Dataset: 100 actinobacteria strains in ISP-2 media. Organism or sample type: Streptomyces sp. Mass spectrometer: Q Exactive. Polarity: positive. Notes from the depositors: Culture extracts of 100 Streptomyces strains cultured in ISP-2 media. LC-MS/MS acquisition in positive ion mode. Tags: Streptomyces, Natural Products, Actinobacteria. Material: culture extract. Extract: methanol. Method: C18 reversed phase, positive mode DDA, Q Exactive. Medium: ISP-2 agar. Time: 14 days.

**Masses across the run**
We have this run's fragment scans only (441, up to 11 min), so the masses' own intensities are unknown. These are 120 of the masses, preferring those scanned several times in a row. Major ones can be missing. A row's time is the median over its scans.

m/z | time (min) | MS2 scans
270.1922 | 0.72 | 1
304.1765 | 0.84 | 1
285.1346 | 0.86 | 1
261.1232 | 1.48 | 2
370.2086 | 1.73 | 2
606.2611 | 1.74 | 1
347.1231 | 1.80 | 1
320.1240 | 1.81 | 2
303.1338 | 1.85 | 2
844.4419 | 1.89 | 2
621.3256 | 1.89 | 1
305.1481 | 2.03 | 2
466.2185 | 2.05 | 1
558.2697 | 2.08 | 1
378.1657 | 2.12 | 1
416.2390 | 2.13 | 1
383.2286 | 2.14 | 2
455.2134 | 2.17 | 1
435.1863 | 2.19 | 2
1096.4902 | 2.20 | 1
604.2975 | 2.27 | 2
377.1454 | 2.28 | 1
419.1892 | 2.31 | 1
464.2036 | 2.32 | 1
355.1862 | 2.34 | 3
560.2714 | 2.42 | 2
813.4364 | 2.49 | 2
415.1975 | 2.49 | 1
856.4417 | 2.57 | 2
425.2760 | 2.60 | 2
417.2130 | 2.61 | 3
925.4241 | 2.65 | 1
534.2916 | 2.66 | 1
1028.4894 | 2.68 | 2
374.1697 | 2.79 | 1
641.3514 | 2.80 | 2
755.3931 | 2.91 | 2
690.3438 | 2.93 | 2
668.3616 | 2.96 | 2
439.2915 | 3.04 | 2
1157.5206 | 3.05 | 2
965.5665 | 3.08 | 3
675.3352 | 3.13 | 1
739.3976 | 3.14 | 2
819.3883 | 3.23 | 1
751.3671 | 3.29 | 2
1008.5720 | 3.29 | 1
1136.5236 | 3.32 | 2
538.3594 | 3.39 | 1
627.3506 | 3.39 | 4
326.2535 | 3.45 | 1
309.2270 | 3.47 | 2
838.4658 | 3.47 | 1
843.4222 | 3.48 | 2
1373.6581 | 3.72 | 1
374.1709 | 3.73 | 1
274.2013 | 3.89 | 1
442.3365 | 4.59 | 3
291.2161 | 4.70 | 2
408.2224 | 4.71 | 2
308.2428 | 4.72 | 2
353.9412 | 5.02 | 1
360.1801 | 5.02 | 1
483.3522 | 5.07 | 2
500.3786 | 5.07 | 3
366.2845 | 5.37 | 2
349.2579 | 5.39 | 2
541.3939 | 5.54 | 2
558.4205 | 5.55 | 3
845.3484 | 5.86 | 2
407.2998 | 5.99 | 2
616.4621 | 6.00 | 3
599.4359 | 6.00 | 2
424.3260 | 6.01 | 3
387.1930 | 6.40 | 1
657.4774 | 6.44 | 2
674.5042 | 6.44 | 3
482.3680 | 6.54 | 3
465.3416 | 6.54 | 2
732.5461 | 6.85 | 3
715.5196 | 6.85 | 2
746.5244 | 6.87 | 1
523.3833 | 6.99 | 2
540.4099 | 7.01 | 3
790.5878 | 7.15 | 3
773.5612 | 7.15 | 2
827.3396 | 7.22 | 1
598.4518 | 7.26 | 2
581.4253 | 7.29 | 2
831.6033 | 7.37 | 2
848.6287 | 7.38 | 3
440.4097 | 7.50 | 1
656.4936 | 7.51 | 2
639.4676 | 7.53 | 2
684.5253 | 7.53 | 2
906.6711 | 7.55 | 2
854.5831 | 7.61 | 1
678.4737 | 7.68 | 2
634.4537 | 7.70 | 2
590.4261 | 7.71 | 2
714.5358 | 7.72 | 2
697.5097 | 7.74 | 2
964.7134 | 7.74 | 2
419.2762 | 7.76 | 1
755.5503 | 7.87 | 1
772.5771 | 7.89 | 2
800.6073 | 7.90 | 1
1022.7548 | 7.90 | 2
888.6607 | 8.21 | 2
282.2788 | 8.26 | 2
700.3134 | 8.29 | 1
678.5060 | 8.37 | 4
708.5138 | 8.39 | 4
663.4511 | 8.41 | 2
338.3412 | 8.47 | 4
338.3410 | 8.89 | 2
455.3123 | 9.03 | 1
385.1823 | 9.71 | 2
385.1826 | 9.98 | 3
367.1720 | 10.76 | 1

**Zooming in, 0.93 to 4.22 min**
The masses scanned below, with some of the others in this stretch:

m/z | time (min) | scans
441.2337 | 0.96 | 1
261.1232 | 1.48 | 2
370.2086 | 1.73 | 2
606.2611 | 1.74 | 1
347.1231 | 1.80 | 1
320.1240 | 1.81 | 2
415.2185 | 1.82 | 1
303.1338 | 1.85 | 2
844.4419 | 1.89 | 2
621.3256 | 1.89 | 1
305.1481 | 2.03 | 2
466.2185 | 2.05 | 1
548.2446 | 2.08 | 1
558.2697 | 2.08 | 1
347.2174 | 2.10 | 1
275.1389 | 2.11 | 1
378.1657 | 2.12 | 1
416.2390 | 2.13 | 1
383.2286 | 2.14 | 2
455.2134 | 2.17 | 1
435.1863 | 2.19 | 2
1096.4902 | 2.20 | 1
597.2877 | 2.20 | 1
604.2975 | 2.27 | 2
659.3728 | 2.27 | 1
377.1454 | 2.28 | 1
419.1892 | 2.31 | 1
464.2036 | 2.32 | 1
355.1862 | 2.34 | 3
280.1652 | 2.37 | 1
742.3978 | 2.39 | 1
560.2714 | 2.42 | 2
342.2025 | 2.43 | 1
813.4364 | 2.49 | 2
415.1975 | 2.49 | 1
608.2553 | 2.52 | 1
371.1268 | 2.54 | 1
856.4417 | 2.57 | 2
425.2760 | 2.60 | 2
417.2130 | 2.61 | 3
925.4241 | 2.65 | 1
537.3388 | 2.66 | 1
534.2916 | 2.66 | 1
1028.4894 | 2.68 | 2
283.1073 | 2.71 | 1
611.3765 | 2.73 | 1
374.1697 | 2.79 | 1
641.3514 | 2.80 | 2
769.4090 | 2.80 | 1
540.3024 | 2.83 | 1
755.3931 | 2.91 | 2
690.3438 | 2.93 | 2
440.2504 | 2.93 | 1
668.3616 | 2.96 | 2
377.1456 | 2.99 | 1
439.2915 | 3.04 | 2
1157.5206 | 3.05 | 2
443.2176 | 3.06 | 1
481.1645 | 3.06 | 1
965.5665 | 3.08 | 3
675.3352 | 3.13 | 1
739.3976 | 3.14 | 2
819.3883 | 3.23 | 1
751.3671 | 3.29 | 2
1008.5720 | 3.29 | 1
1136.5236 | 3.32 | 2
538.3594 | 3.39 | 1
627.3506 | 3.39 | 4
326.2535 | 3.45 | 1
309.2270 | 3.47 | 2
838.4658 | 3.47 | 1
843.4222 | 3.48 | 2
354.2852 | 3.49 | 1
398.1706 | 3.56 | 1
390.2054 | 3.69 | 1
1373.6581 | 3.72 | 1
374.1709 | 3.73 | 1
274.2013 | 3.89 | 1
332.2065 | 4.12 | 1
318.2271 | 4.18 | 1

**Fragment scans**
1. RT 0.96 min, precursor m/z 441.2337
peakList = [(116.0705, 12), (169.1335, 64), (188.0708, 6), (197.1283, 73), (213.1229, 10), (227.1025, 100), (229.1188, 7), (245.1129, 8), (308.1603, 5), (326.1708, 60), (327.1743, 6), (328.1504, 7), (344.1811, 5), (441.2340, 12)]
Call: C20H33N4O7+; most likely C20H32N4O7 as [M+H]+. No structure assigned. Likely class: Polypeptides.
Peaks:
441.2340 = C20H33N4O7+ precursor
344.1811 = C15H26N3O6+ (C5H7NO lost)
328.1504 = C14H22N3O6+ (C6H11NO lost)
326.1708 = C15H24N3O5+ (C5H9NO2 lost)
308.1603 = C15H22N3O4+ (C5H11NO3 lost)
245.1129 = C10H17N2O5+ (C10H16N2O2 lost)
229.1188 = C10H17N2O4+
227.1025 = C10H15N2O4+
213.1229 = C10H17N2O3+
197.1283 = C10H17N2O2+
188.0708 = C11H10NO2+
169.1335 = C9H17N2O+
116.0705 = C5H10NO2+
Possible structures for C20H32N4O7 [M+H]+ (probability):
CC(C)C(NC(=O)C1CCCN1)C(=O)NC(CCC(=O)O)C(=O)N1CCCC1C(=O)O (in silico): 22%
something else: 78%

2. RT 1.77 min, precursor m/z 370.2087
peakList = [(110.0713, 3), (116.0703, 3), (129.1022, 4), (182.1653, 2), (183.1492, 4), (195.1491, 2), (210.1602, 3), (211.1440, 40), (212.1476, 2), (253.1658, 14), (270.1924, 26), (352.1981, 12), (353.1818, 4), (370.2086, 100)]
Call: C16H28N5O5+; most likely C16H27N5O5 as [M+H]+. No structure assigned.
Peaks:
370.2086 = C16H28N5O5+ precursor
353.1818 = C16H25N4O5+ (NH3 lost)
352.1981 = C16H26N5O4+ (H2O lost)
270.1924 = C12H24N5O2+ (C4H4O3 lost)
253.1658 = C12H21N4O2+ (C4H7NO3 lost)
211.1440 = C11H19N2O2+ (C5H9N3O3 lost)
210.1602 = C11H20N3O+ (C5H8N2O4 lost)
195.1491 = C11H19N2O+ (C5H9N3O4 lost)
183.1492 = C10H19N2O+ (C6H9N3O4 lost)
182.1653 = C10H20N3+ (C6H8N2O5 lost)
129.1022 = C6H13N2O+
116.0703 = C5H10NO2+
110.0713 = C5H8N3+

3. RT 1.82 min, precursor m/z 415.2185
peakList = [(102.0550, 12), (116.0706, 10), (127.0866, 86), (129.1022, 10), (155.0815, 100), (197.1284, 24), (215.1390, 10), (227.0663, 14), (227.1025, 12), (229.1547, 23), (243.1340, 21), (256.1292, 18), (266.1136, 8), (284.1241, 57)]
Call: C18H31N4O7+; most likely C18H30N4O7 as [M+H]+. No structure assigned. Likely class: Polypeptides.
Peaks:
284.1241 = C12H18N3O5+ (C6H13NO2 lost)
266.1136 = C12H16N3O4+ (C6H15NO3 lost)
256.1292 = C11H18N3O4+ (C7H13NO3 lost)
243.1340 = C11H19N2O4+ (C7H12N2O3 lost)
229.1547 = C11H21N2O3+ (C7H10N2O4 lost)
227.1025 = C10H15N2O4+ (C8H16N2O3 lost)
227.0663 = C9H11N2O5+ (C9H20N2O2 lost)
215.1390 = C10H19N2O3+
197.1284 = C10H17N2O2+
155.0815 = C7H11N2O2+
129.1022 = C6H13N2O+
127.0866 = C6H11N2O+
116.0706 = C5H10NO2+
102.0550 = C4H8NO2+

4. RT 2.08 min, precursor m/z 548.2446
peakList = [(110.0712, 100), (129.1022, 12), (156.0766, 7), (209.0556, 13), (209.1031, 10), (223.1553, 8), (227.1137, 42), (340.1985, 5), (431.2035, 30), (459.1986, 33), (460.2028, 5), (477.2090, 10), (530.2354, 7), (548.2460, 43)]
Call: C24H34N7O8+; most likely C24H33N7O8 as [M+H]+. No structure assigned.
Peaks:
548.2460 = C24H34N7O8+ precursor
530.2354 = C24H32N7O7+ (H2O lost)
477.2090 = C21H29N6O7+ (C3H5NO lost)
459.1986 = C21H27N6O6+ (C3H7NO2 lost)
431.2035 = C20H27N6O5+ (C4H7NO3 lost)
223.1553 = C11H19N4O+
209.0556 = C9H9N2O4+
156.0766 = C6H10N3O2+
129.1022 = C6H13N2O+
110.0712 = C5H8N3+

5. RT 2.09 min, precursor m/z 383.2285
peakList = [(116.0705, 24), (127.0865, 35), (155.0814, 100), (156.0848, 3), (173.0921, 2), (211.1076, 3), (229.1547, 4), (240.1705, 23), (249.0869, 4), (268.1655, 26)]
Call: C18H31N4O5+; most likely C18H30N4O5 as [M+H]+. No structure assigned.
Peaks:
268.1655 = C13H22N3O3+ (C5H9NO2 lost)
240.1705 = C12H22N3O2+ (C6H9NO3 lost)
155.0814 = C7H11N2O2+
127.0865 = C6H11N2O+
116.0705 = C5H10NO2+
Possible structures for C18H30N4O5 [M+H]+ (probability):
CCC(C)C(NC(=O)C1CCCN1C(=O)CN)C(=O)N1CCCC1C(=O)O: 16%
CC(C)CC(NC(=O)C1CCCN1C(=O)CN)C(=O)N1CCCC1C(=O)O (in silico): 4%
something else: 80%

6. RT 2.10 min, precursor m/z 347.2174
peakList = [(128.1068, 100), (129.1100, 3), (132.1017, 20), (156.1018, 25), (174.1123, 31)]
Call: Ion formula C16H31N2O6+; adduct and structure open.
Peaks:
174.1123 = C8H16NO3+ (C8H15NO3 lost)
156.1018 = C8H14NO2+ (C8H17NO4 lost)
132.1017 = C6H14NO2+
128.1068 = C7H14NO+

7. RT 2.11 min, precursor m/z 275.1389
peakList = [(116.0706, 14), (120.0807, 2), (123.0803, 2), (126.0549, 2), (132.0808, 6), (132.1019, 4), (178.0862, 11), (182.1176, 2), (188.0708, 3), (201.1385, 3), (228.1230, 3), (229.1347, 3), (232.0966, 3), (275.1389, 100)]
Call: C15H19N2O3+; most likely C15H18N2O3 as [M+H]+. No structure assigned.
Peaks:
275.1389 = C15H19N2O3+ precursor
232.0966 = C13H14NO3+ (C2H5N lost)
229.1347 = C14H17N2O+ (CH2O2 lost)
201.1385 = C13H17N2+ (C2H2O3 lost)
188.0708 = C11H10NO2+ (C4H9NO lost)
182.1176 = C10H16NO2+ (C5H3NO lost)
178.0862 = C10H12NO2+ (C5H7NO lost)
132.1019 = C6H14NO2+ (C9H5NO lost)
132.0808 = C9H10N+ (C6H9NO3 lost)
126.0549 = C6H8NO2+ (C9H11NO lost)
123.0803 = C8H11O+ (C7H8N2O2 lost)
120.0807 = C8H10N+ (C7H9NO3 lost)
116.0706 = C5H10NO2+ (C10H9NO lost)

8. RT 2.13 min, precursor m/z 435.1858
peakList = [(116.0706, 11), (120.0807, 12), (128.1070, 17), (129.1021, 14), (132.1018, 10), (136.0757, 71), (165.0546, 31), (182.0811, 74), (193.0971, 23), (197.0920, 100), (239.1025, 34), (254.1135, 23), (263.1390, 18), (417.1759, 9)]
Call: C20H27N4O7+; most likely C20H26N4O7 as [M+H]+. No structure assigned.
Peaks:
417.1759 = C20H25N4O6+ (H2O lost)
263.1390 = C14H19N2O3+ (C6H8N2O4 lost)
254.1135 = C11H16N3O4+ (C9H11NO3 lost)
239.1025 = C11H15N2O4+ (C9H12N2O3 lost)
197.0920 = C9H13N2O3+
193.0971 = C10H13N2O2+
182.0811 = C9H12NO3+
165.0546 = C9H9O3+
136.0757 = C8H10NO+
132.1018 = C6H14NO2+
129.1021 = C6H13N2O+
128.1070 = C7H14NO+
120.0807 = C8H10N+
116.0706 = C5H10NO2+

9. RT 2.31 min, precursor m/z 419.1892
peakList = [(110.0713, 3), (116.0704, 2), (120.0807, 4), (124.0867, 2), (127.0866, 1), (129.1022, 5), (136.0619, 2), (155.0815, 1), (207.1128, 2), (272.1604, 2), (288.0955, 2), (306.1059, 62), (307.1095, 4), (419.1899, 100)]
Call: C18H28N4NaO6+; most likely C18H28N4O6 as [M+Na]+. No structure assigned.
Peaks:
419.1899 = C18H28N4NaO6+ precursor
306.1059 = C12H17N3NaO5+ (C6H11NO lost)
129.1022 = C6H13N2O+
120.0807 = C8H10N+
110.0713 = C5H8N3+

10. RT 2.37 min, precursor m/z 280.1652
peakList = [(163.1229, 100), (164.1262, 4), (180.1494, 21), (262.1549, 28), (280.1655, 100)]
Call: C14H22N3O3+; most likely C14H21N3O3 as [M+H]+. No structure assigned.
Peaks:
280.1655 = C14H22N3O3+ precursor
262.1549 = C14H20N3O2+ (H2O lost)
180.1494 = C10H18N3+ (C4H4O3 lost)
163.1229 = C10H15N2+ (C4H7NO3 lost)

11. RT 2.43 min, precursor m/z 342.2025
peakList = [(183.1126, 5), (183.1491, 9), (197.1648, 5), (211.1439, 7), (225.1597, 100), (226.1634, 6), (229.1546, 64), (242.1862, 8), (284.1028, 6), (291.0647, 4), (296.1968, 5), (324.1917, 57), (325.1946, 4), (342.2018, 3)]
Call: C16H28N3O5+; most likely C16H27N3O5 as [M+H]+. No structure assigned.
Peaks:
342.2018 = C16H28N3O5+ precursor
324.1917 = C16H26N3O4+ (H2O lost)
296.1968 = C15H26N3O3+ (CH2O2 lost)
242.1862 = C12H24N3O2+ (C4H4O3 lost)
229.1546 = C11H21N2O3+ (C5H7NO2 lost)
225.1597 = C12H21N2O2+ (C4H7NO3 lost)
211.1439 = C11H19N2O2+ (C5H9NO3 lost)
197.1648 = C11H21N2O+ (C5H7NO4 lost)
183.1491 = C10H19N2O+ (C6H9NO4 lost)
183.1126 = C9H15N2O2+ (C7H13NO3 lost)

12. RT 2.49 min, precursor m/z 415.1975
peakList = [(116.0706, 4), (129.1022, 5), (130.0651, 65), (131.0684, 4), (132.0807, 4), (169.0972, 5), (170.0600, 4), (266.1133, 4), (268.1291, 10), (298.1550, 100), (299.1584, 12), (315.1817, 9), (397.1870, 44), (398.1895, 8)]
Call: C21H27N4O5+; most likely C21H26N4O5 as [M+H]+. No structure assigned. Likely class: Carboxylic acids and derivatives.
Peaks:
397.1870 = C21H25N4O4+ (H2O lost)
315.1817 = C17H23N4O2+ (C4H4O3 lost)
298.1550 = C17H20N3O2+ (C4H7NO3 lost)
268.1291 = C12H18N3O4+ (C9H9NO lost)
170.0600 = C11H8NO+
169.0972 = C8H13N2O2+
132.0807 = C9H10N+
130.0651 = C9H8N+
129.1022 = C6H13N2O+
Possible structures for C21H26N4O5 [M+H]+ (probability):
O=C(O)CCC(=O)NCCCCC1NC(=O)C(Cc2c[nH]c3ccccc23)NC1=O (in silico): 18%
something else: 82%

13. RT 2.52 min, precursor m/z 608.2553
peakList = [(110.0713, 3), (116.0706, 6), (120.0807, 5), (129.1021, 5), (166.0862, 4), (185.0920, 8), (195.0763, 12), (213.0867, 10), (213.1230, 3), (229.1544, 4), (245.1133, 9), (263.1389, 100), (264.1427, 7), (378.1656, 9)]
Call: C27H38N5O11+; most likely C27H37N5O11 as [M+H]+. No structure assigned. Likely class: Polypeptides.
Peaks:
378.1656 = C18H24N3O6+
263.1389 = C14H19N2O3+
245.1133 = C10H17N2O5+
213.0867 = C9H13N2O4+
195.0763 = C9H11N2O3+
185.0920 = C8H13N2O3+
166.0862 = C9H12NO2+
129.1021 = C6H13N2O+
120.0807 = C8H10N+
116.0706 = C5H10NO2+
Possible structures for C27H37N5O11 [M+H]+ (probability):
CC(O)C(NC(=O)C(N)CCC(=O)O)C(=O)NC(CC(=O)O)C(=O)N1CCCC1C(=O)NC(Cc1ccccc1)C(=O)O (in silico): 14%
something else: 86%

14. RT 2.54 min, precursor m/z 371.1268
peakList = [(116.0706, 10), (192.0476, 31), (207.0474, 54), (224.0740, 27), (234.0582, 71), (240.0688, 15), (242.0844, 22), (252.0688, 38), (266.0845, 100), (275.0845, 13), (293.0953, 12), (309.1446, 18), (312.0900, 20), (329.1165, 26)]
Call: C16H23N2O6S+; most likely C16H22N2O6S as [M+H]+. No structure assigned. Likely class: Carboxylic acids and derivatives.
Peaks:
329.1165 = C14H21N2O5S+ (C2H2O lost)
312.0900 = C14H18NO5S+ (C2H5NO lost)
309.1446 = C15H21N2O5+ (CH2OS lost)
293.0953 = C14H17N2O3S+ (C2H6O3 lost)
275.0845 = C14H15N2O2S+
266.0845 = C13H16NO3S+ (C3H7NO3 lost)
252.0688 = C12H14NO3S+ (C4H9NO3 lost)
242.0844 = C11H16NO3S+ (C5H7NO3 lost)
240.0688 = C11H14NO3S+ (C5H9NO3 lost)
234.0582 = C12H12NO2S+ (C4H11NO4 lost)
224.0740 = C11H14NO2S+ (C5H9NO4 lost)
207.0474 = C11H11O2S+ (C5H12N2O4 lost)
192.0476 = C10H10NOS+ (C6H13NO5 lost)
116.0706 = C5H10NO2+

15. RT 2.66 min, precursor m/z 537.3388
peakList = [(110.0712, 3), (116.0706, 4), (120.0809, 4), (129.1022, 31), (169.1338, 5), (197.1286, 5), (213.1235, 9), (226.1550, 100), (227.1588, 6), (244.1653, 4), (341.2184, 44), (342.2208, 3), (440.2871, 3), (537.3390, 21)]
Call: C26H45N6O6+; most likely C26H44N6O6 as [M+H]+. No structure assigned. Likely class: Polypeptides.
Peaks:
537.3390 = C26H45N6O6+ precursor
341.2184 = C16H29N4O4+ (C10H16N2O2 lost)
244.1653 = C11H22N3O3+
226.1550 = C11H20N3O2+
213.1235 = C10H17N2O3+
197.1286 = C10H17N2O2+
169.1338 = C9H17N2O+
129.1022 = C6H13N2O+
116.0706 = C5H10NO2+
Possible structures for C26H44N6O6 [M+H]+ (probability):
CC(C)C(NC(=O)C1CCCN1)C(=O)N1CCCC1C(=O)NC(CCCCN)C(=O)N1CCCC1C(=O)O (in silico): 17%
something else: 83%

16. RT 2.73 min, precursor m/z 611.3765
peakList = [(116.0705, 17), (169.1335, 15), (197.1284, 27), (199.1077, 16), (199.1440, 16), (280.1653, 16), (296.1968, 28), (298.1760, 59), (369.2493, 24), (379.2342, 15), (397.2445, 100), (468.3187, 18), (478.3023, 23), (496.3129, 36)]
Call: C29H51N6O8+; most likely C29H50N6O8 as [M+H]+. No structure assigned. Likely class: Polypeptides.
Peaks:
496.3129 = C24H42N5O6+ (C5H9NO2 lost)
478.3023 = C24H40N5O5+ (C5H11NO3 lost)
468.3187 = C23H42N5O5+ (C6H9NO3 lost)
397.2445 = C19H33N4O5+
298.1760 = C14H24N3O4+
296.1968 = C15H26N3O3+
280.1653 = C14H22N3O3+
199.1440 = C10H19N2O2+
199.1077 = C9H15N2O3+
197.1284 = C10H17N2O2+
169.1335 = C9H17N2O+
116.0705 = C5H10NO2+
Possible structures for C29H50N6O8 [M+H]+ (probability):
CC(C)C(NC(=O)C(NC(=O)C1CCCN1C(=O)C(N)C(C)O)C(C)C)C(=O)NC(C(=O)N1CCCC1C(=O)O)C(C)C (in silico): 19%
something else: 81%

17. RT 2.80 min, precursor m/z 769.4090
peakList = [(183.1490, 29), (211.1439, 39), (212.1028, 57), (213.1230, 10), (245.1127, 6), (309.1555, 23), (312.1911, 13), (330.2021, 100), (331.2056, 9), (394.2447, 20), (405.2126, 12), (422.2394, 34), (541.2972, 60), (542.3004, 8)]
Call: C34H57N8O12+; most likely C34H56N8O12 as [M+H]+. No structure assigned.
Peaks:
312.1911 = C15H26N3O4+
245.1127 = C10H17N2O5+
213.1230 = C10H17N2O3+
212.1028 = C9H14N3O3+
211.1439 = C11H19N2O2+
183.1490 = C10H19N2O+

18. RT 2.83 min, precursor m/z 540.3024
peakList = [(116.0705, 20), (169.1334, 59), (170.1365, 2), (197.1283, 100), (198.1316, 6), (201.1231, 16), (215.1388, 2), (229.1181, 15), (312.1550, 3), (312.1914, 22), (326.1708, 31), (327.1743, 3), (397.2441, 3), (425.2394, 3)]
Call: C25H42N5O8+; most likely C25H41N5O8 as [M+H]+. No structure assigned.
Peaks:
326.1708 = C15H24N3O5+
312.1914 = C15H26N3O4+
229.1181 = C10H17N2O4+
201.1231 = C9H17N2O3+
197.1283 = C10H17N2O2+
169.1334 = C9H17N2O+
116.0705 = C5H10NO2+

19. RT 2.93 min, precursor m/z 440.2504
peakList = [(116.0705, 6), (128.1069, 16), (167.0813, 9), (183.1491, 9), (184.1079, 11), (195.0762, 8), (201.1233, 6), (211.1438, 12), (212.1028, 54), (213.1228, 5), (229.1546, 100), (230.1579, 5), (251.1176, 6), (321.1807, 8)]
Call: C20H34N5O6+; most likely C20H33N5O6 as [M+H]+. No structure assigned.
Peaks:
321.1807 = C17H25N2O4+ (C3H9N3O2 lost)
229.1546 = C11H21N2O3+
213.1228 = C10H17N2O3+
212.1028 = C9H14N3O3+
211.1438 = C11H19N2O2+
201.1233 = C9H17N2O3+
195.0762 = C9H11N2O3+
184.1079 = C8H14N3O2+
183.1491 = C10H19N2O+
167.0813 = C8H11N2O2+
128.1069 = C7H14NO+
116.0705 = C5H10NO2+

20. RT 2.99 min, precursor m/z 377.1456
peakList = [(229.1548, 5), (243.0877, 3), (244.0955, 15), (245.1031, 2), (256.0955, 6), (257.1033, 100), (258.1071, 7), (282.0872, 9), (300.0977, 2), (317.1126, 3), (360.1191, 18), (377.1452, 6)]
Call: Ion formula C17H21N4O6+; adduct and structure open. Likely class: Pteridines and derivatives.
Peaks:
377.1452 = C17H21N4O6+ precursor
360.1191 = C17H18N3O6+ (NH3 lost)
282.0872 = C15H12N3O3+

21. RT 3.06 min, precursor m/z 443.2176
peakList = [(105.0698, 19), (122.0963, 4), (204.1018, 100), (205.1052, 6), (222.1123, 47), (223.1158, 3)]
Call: Ion formula C24H31N2O6+; adduct and structure open.
Peaks:
222.1123 = C12H16NO3+
204.1018 = C12H14NO2+
105.0698 = C8H9+

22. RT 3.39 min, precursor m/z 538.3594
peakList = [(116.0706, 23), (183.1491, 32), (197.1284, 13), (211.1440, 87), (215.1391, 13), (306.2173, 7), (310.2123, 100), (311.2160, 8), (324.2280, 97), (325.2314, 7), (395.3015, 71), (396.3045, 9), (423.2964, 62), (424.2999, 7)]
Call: C27H48N5O6+; most likely C27H47N5O6 as [M+H]+. No structure assigned. Likely class: Polypeptides.
Peaks:
423.2964 = C22H39N4O4+ (C5H9NO2 lost)
395.3015 = C21H39N4O3+ (C6H9NO3 lost)
324.2280 = C17H30N3O3+
310.2123 = C16H28N3O3+
306.2173 = C17H28N3O2+
215.1391 = C10H19N2O3+
211.1440 = C11H19N2O2+
197.1284 = C10H17N2O2+
183.1491 = C10H19N2O+
116.0706 = C5H10NO2+

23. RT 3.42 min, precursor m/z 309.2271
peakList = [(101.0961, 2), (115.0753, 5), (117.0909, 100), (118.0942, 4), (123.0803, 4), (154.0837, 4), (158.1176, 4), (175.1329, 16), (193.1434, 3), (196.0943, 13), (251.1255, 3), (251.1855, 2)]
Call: C15H33O6+; most likely C15H32O6 as [M+H]+. No structure assigned. Likely class: Organooxygen compounds.
Peaks:
175.1329 = C9H19O3+ (C6H14O3 lost)
123.0803 = C8H11O+
117.0909 = C6H13O2+ (C9H20O4 lost)
115.0753 = C6H11O2+
Possible structures for C15H32O6 [M+H]+ (probability):
PPG (5), CC(O)COC(C)COC(C)COC(C)COC(C)CO: 19%
OCCCOCCCOCCCOCCCOCCCO: 10%
CC(O)COCC(C)OC(C)COCC(C)OC(C)CO: 8%
CC(O)COC(C)COCC(C)OCC(C)OCC(C)O: 5%
CC(O)COCC(C)OCC(C)OCC(C)OCC(C)O (in silico): 3%
something else: 55%

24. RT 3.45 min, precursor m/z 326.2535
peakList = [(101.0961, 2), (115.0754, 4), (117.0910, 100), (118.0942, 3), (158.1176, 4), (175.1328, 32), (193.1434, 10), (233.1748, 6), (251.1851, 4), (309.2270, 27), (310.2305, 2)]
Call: Appears at about the same time as scan 23, and the two masses fit one molecule, C15H32O6, as [M+H]+ there and [M+NH4]+ here. Tentatively PPG (5), CC(O)COC(C)COC(C)COC(C)COC(C)CO or a related isomer (C15H32O6, [M+NH4]+). Likely class: Organooxygen compounds.
Peaks:
309.2270 = C15H33O6+ (NH3 lost)
251.1851 = C12H27O5+ (C3H9NO lost)
233.1748 = C12H25O4+
193.1434 = C9H21O4+ (C6H15NO2 lost)
175.1328 = C9H19O3+
117.0910 = C6H13O2+
115.0754 = C6H11O2+
Possible structures for C15H32O6 [M+NH4]+ (probability):
PPG (5), CC(O)COC(C)COC(C)COC(C)COC(C)CO: 33%
OCCCOCCCOCCCOCCCOCCCO: 22%
CC(O)COCC(C)OCC(C)OCC(C)OCC(C)O (in silico): 6%
CC(O)COC(C)COCC(C)OCC(C)OCC(C)O: 4%
CC(O)COCC(C)OC(C)COCC(C)OC(C)CO: 3%
something else: 32%

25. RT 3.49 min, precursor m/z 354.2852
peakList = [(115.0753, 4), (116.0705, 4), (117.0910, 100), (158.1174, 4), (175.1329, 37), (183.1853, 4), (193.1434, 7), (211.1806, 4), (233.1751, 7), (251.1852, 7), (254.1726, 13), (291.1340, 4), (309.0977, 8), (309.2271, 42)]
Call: C17H40NO6+; most likely C17H36O6 as [M+NH4]+. No structure assigned. Likely class: Organooxygen compounds.
Peaks:
309.2271 = C15H33O6+ (C2H7N lost)
251.1852 = C12H27O5+ (C5H13NO lost)
193.1434 = C9H21O4+ (C8H19NO2 lost)
175.1329 = C9H19O3+
117.0910 = C6H13O2+
Possible structures for C17H36O6 [M+NH4]+ (probability):
CCOCC(C)OCC(C)OCC(C)OCC(C)OCC(C)O: 43%
CCOC(C)COC(C)COC(C)COC(C)COC(C)CO: 11%
CCOCCCOCCCOCCCOCCCOCCCO (in silico): 3%
something else: 43%

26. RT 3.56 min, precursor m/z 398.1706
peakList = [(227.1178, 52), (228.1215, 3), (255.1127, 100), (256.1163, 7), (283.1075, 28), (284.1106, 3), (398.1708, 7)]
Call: C21H24N3O5+; most likely C21H23N3O5 as [M+H]+. No structure assigned. Likely class: Carboxylic acids and derivatives.
Peaks:
398.1708 = C21H24N3O5+ precursor
283.1075 = C16H15N2O3+ (C5H9NO2 lost)
255.1127 = C15H15N2O2+ (C6H9NO3 lost)
227.1178 = C14H15N2O+ (C7H9NO4 lost)

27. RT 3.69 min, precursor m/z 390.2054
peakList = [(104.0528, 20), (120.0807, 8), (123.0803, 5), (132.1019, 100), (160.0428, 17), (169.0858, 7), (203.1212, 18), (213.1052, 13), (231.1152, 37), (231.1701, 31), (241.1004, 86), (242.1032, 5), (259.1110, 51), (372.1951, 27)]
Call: C17H32N3O5S+; most likely C17H31N3O5S as [M+H]+. No structure assigned. Likely class: Carboxylic acids and derivatives.
Peaks:
372.1951 = C17H30N3O4S+ (H2O lost)
259.1110 = C11H19N2O3S+ (C6H13NO2 lost)
241.1004 = C11H17N2O2S+ (C6H15NO3 lost)
231.1701 = C11H23N2O3+ (C6H9NO2S lost)
231.1152 = C10H19N2O2S+ (C7H13NO3 lost)
213.1052 = C10H17N2OS+ (C7H15NO4 lost)
203.1212 = C9H19N2OS+ (C8H13NO4 lost)
169.0858 = C9H13O3+
160.0428 = C6H10NO2S+
132.1019 = C6H14NO2+
123.0803 = C8H11O+
120.0807 = C8H10N+
104.0528 = C4H10NS+

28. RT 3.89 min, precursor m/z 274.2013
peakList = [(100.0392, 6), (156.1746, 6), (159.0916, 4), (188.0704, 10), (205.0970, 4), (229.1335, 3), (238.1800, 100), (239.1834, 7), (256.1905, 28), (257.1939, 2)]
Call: Tentatively O=C(O)CCCCCCCCCCC(=O)NCCO or a related isomer (C14H27NO4, [M+H]+).
Peaks:
256.1905 = C14H26NO3+ (H2O lost)
238.1800 = C14H24NO2+ (2 H2O lost)
156.1746 = C10H22N+ (C4H6O4 lost)
100.0392 = C4H6NO2+ (C10H22O2 lost)

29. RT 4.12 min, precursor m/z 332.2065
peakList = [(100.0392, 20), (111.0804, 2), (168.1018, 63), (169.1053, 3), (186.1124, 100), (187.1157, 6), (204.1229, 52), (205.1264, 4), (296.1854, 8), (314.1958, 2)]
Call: Ion formula probably C16H30NO6+.
Peaks:
296.1854 = C16H26NO4+ (2 H2O lost)
204.1229 = C9H18NO4+ (C7H12O2 lost)
186.1124 = C9H16NO3+ (C7H14O3 lost)
168.1018 = C9H14NO2+ (C7H16O4 lost)
100.0392 = C4H6NO2+
Possible structures for C16H29NO6 [M+H]+ (probability):
CCCC(=O)OC(C)(C)OC(=O)C(N)C(CC(=O)O)CC(C)C: 4%
CCCC(OC(=O)CC)OC(=O)C(N)C(CC(=O)O)CC(C)C: 4%
3-[2-(1-propanoyloxybutoxycarbonylamino)ethyl]hexanoic acid, CCCC(CCNC(=O)OC(CCC)OC(=O)CC)CC(=O)O: 3%
CCC(OC(=O)C(C)C)OC(=O)C(N)C(CC(=O)O)CC(C)C: 3%
something else: 86%

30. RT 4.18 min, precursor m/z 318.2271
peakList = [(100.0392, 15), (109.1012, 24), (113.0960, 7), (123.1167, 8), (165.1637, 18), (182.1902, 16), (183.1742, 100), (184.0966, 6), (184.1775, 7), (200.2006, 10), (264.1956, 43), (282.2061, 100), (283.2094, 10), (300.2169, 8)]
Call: C16H32NO5+; most likely C16H31NO5 as [M+H]+. No structure assigned. Likely class: Fatty Acyls.
Peaks:
300.2169 = C16H30NO4+ (H2O lost)
282.2061 = C16H28NO3+ (2 H2O lost)
264.1956 = C16H26NO2+ (3 H2O lost)
200.2006 = C12H26NO+ (C4H6O4 lost)
183.1742 = C12H23O+ (C4H9NO4 lost)
182.1902 = C12H24N+ (C4H8O5 lost)
165.1637 = C12H21+ (C4H11NO5 lost)
123.1167 = C9H15+ (C7H17NO5 lost)
113.0960 = C7H13O+
109.1012 = C8H13+
100.0392 = C4H6NO2+

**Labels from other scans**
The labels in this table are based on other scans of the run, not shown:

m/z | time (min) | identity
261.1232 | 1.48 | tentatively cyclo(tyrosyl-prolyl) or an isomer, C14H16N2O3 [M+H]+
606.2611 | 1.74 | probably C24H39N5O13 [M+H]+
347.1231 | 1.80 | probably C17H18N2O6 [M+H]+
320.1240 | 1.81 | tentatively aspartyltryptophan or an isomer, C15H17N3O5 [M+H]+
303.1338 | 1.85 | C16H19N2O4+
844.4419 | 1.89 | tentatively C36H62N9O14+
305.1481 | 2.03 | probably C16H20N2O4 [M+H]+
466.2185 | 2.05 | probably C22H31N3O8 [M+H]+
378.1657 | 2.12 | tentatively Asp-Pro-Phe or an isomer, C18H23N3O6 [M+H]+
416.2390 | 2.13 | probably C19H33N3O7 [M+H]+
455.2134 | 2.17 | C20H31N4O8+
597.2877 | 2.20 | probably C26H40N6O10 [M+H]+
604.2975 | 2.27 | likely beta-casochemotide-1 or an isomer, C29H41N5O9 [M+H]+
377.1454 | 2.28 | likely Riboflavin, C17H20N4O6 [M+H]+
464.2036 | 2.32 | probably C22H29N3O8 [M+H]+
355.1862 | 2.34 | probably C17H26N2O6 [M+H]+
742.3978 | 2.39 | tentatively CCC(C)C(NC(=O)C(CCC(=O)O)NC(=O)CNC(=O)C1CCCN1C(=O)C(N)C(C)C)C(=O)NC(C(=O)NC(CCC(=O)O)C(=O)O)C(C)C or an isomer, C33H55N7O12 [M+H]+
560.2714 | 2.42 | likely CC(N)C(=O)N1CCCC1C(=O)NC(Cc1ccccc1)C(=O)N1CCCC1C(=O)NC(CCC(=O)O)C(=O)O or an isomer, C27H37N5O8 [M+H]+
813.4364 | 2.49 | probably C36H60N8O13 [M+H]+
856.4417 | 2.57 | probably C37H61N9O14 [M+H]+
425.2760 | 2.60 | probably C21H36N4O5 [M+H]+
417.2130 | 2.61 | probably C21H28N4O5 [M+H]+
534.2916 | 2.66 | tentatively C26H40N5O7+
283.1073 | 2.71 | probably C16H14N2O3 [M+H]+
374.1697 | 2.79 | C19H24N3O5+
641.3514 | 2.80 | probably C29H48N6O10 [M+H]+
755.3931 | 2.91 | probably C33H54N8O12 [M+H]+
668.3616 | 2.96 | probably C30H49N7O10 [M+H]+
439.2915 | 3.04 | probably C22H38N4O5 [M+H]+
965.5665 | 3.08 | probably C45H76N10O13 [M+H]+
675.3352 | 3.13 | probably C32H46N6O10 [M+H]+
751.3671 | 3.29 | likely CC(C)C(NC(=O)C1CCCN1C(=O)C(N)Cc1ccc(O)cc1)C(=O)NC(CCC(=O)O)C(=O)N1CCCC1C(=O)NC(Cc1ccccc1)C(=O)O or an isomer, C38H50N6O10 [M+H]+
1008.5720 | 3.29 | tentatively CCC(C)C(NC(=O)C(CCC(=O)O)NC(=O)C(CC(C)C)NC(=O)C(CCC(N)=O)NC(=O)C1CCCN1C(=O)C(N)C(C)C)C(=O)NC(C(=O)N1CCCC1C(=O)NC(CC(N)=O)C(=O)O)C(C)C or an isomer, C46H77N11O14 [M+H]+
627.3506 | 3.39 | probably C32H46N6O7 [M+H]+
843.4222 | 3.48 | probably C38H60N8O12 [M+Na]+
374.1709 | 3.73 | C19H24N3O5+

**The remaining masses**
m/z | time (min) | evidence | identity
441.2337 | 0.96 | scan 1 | probably C20H32N4O7 [M+H]+
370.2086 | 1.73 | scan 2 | probably C16H27N5O5 [M+H]+
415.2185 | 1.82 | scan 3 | probably C18H30N4O7 [M+H]+
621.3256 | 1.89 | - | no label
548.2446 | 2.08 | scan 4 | probably C24H33N7O8 [M+H]+
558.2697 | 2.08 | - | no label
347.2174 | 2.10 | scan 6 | C16H31N2O6+
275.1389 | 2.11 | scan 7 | probably C15H18N2O3 [M+H]+
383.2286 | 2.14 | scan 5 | probably C18H30N4O5 [M+H]+
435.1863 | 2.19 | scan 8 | probably C20H26N4O7 [M+H]+
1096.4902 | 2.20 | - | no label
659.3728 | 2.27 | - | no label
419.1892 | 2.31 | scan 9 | probably C18H28N4O6 [M+Na]+
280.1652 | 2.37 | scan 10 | probably C14H21N3O3 [M+H]+
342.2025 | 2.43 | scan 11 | probably C16H27N3O5 [M+H]+
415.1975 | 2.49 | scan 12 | probably C21H26N4O5 [M+H]+
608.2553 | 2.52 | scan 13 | probably C27H37N5O11 [M+H]+
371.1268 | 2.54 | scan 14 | probably C16H22N2O6S [M+H]+
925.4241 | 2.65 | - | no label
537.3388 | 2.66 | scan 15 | probably C26H44N6O6 [M+H]+
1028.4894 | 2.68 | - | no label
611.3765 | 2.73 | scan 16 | probably C29H50N6O8 [M+H]+
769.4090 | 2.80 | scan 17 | probably C34H56N8O12 [M+H]+
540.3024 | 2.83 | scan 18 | probably C25H41N5O8 [M+H]+
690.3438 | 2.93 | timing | probably [M+Na]+ of the molecule that gives 668.3616 (C30H49N7O10)
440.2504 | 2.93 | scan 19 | probably C20H33N5O6 [M+H]+
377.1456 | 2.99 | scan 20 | C17H21N4O6+
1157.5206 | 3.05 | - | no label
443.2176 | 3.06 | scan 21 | C24H31N2O6+
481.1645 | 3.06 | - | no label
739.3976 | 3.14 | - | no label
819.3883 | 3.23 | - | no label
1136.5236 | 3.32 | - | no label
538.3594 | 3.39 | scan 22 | probably C27H47N5O6 [M+H]+
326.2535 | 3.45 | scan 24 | tentatively PPG (5) or an isomer, C15H32O6 [M+NH4]+, usually a lab contaminant
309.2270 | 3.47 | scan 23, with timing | probably [M+H]+ of the molecule that gives 326.2535 (tentatively PPG (5) or an isomer), usually a lab contaminant
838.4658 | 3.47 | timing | probably [M+NH4]+ of the molecule that gives 843.4222 (C38H60N8O12)
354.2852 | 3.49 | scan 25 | probably C17H36O6 [M+NH4]+
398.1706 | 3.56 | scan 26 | probably C21H23N3O5 [M+H]+
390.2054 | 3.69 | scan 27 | probably C17H31N3O5S [M+H]+
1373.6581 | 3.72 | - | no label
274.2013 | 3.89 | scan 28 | tentatively O=C(O)CCCCCCCCCCC(=O)NCCO or an isomer, C14H27NO4 [M+H]+
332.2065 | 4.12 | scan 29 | tentatively C16H30NO6+
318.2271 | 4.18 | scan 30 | probably C16H31NO5 [M+H]+

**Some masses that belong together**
- At 2.96 min, 2 masses probably come from one molecule, C30H49N7O10: 668.3616 [M+H]+ and 690.3438 [M+Na]+.
- At 3.45 min, 2 masses probably come from one molecule, tentatively PPG (5) or an isomer (C15H32O6), usually a lab contaminant: 326.2535 [M+NH4]+ and 309.2270 [M+H]+.
- At 3.48 min, 2 masses probably come from one molecule, C38H60N8O12: 843.4222 [M+Na]+ and 838.4658 [M+NH4]+.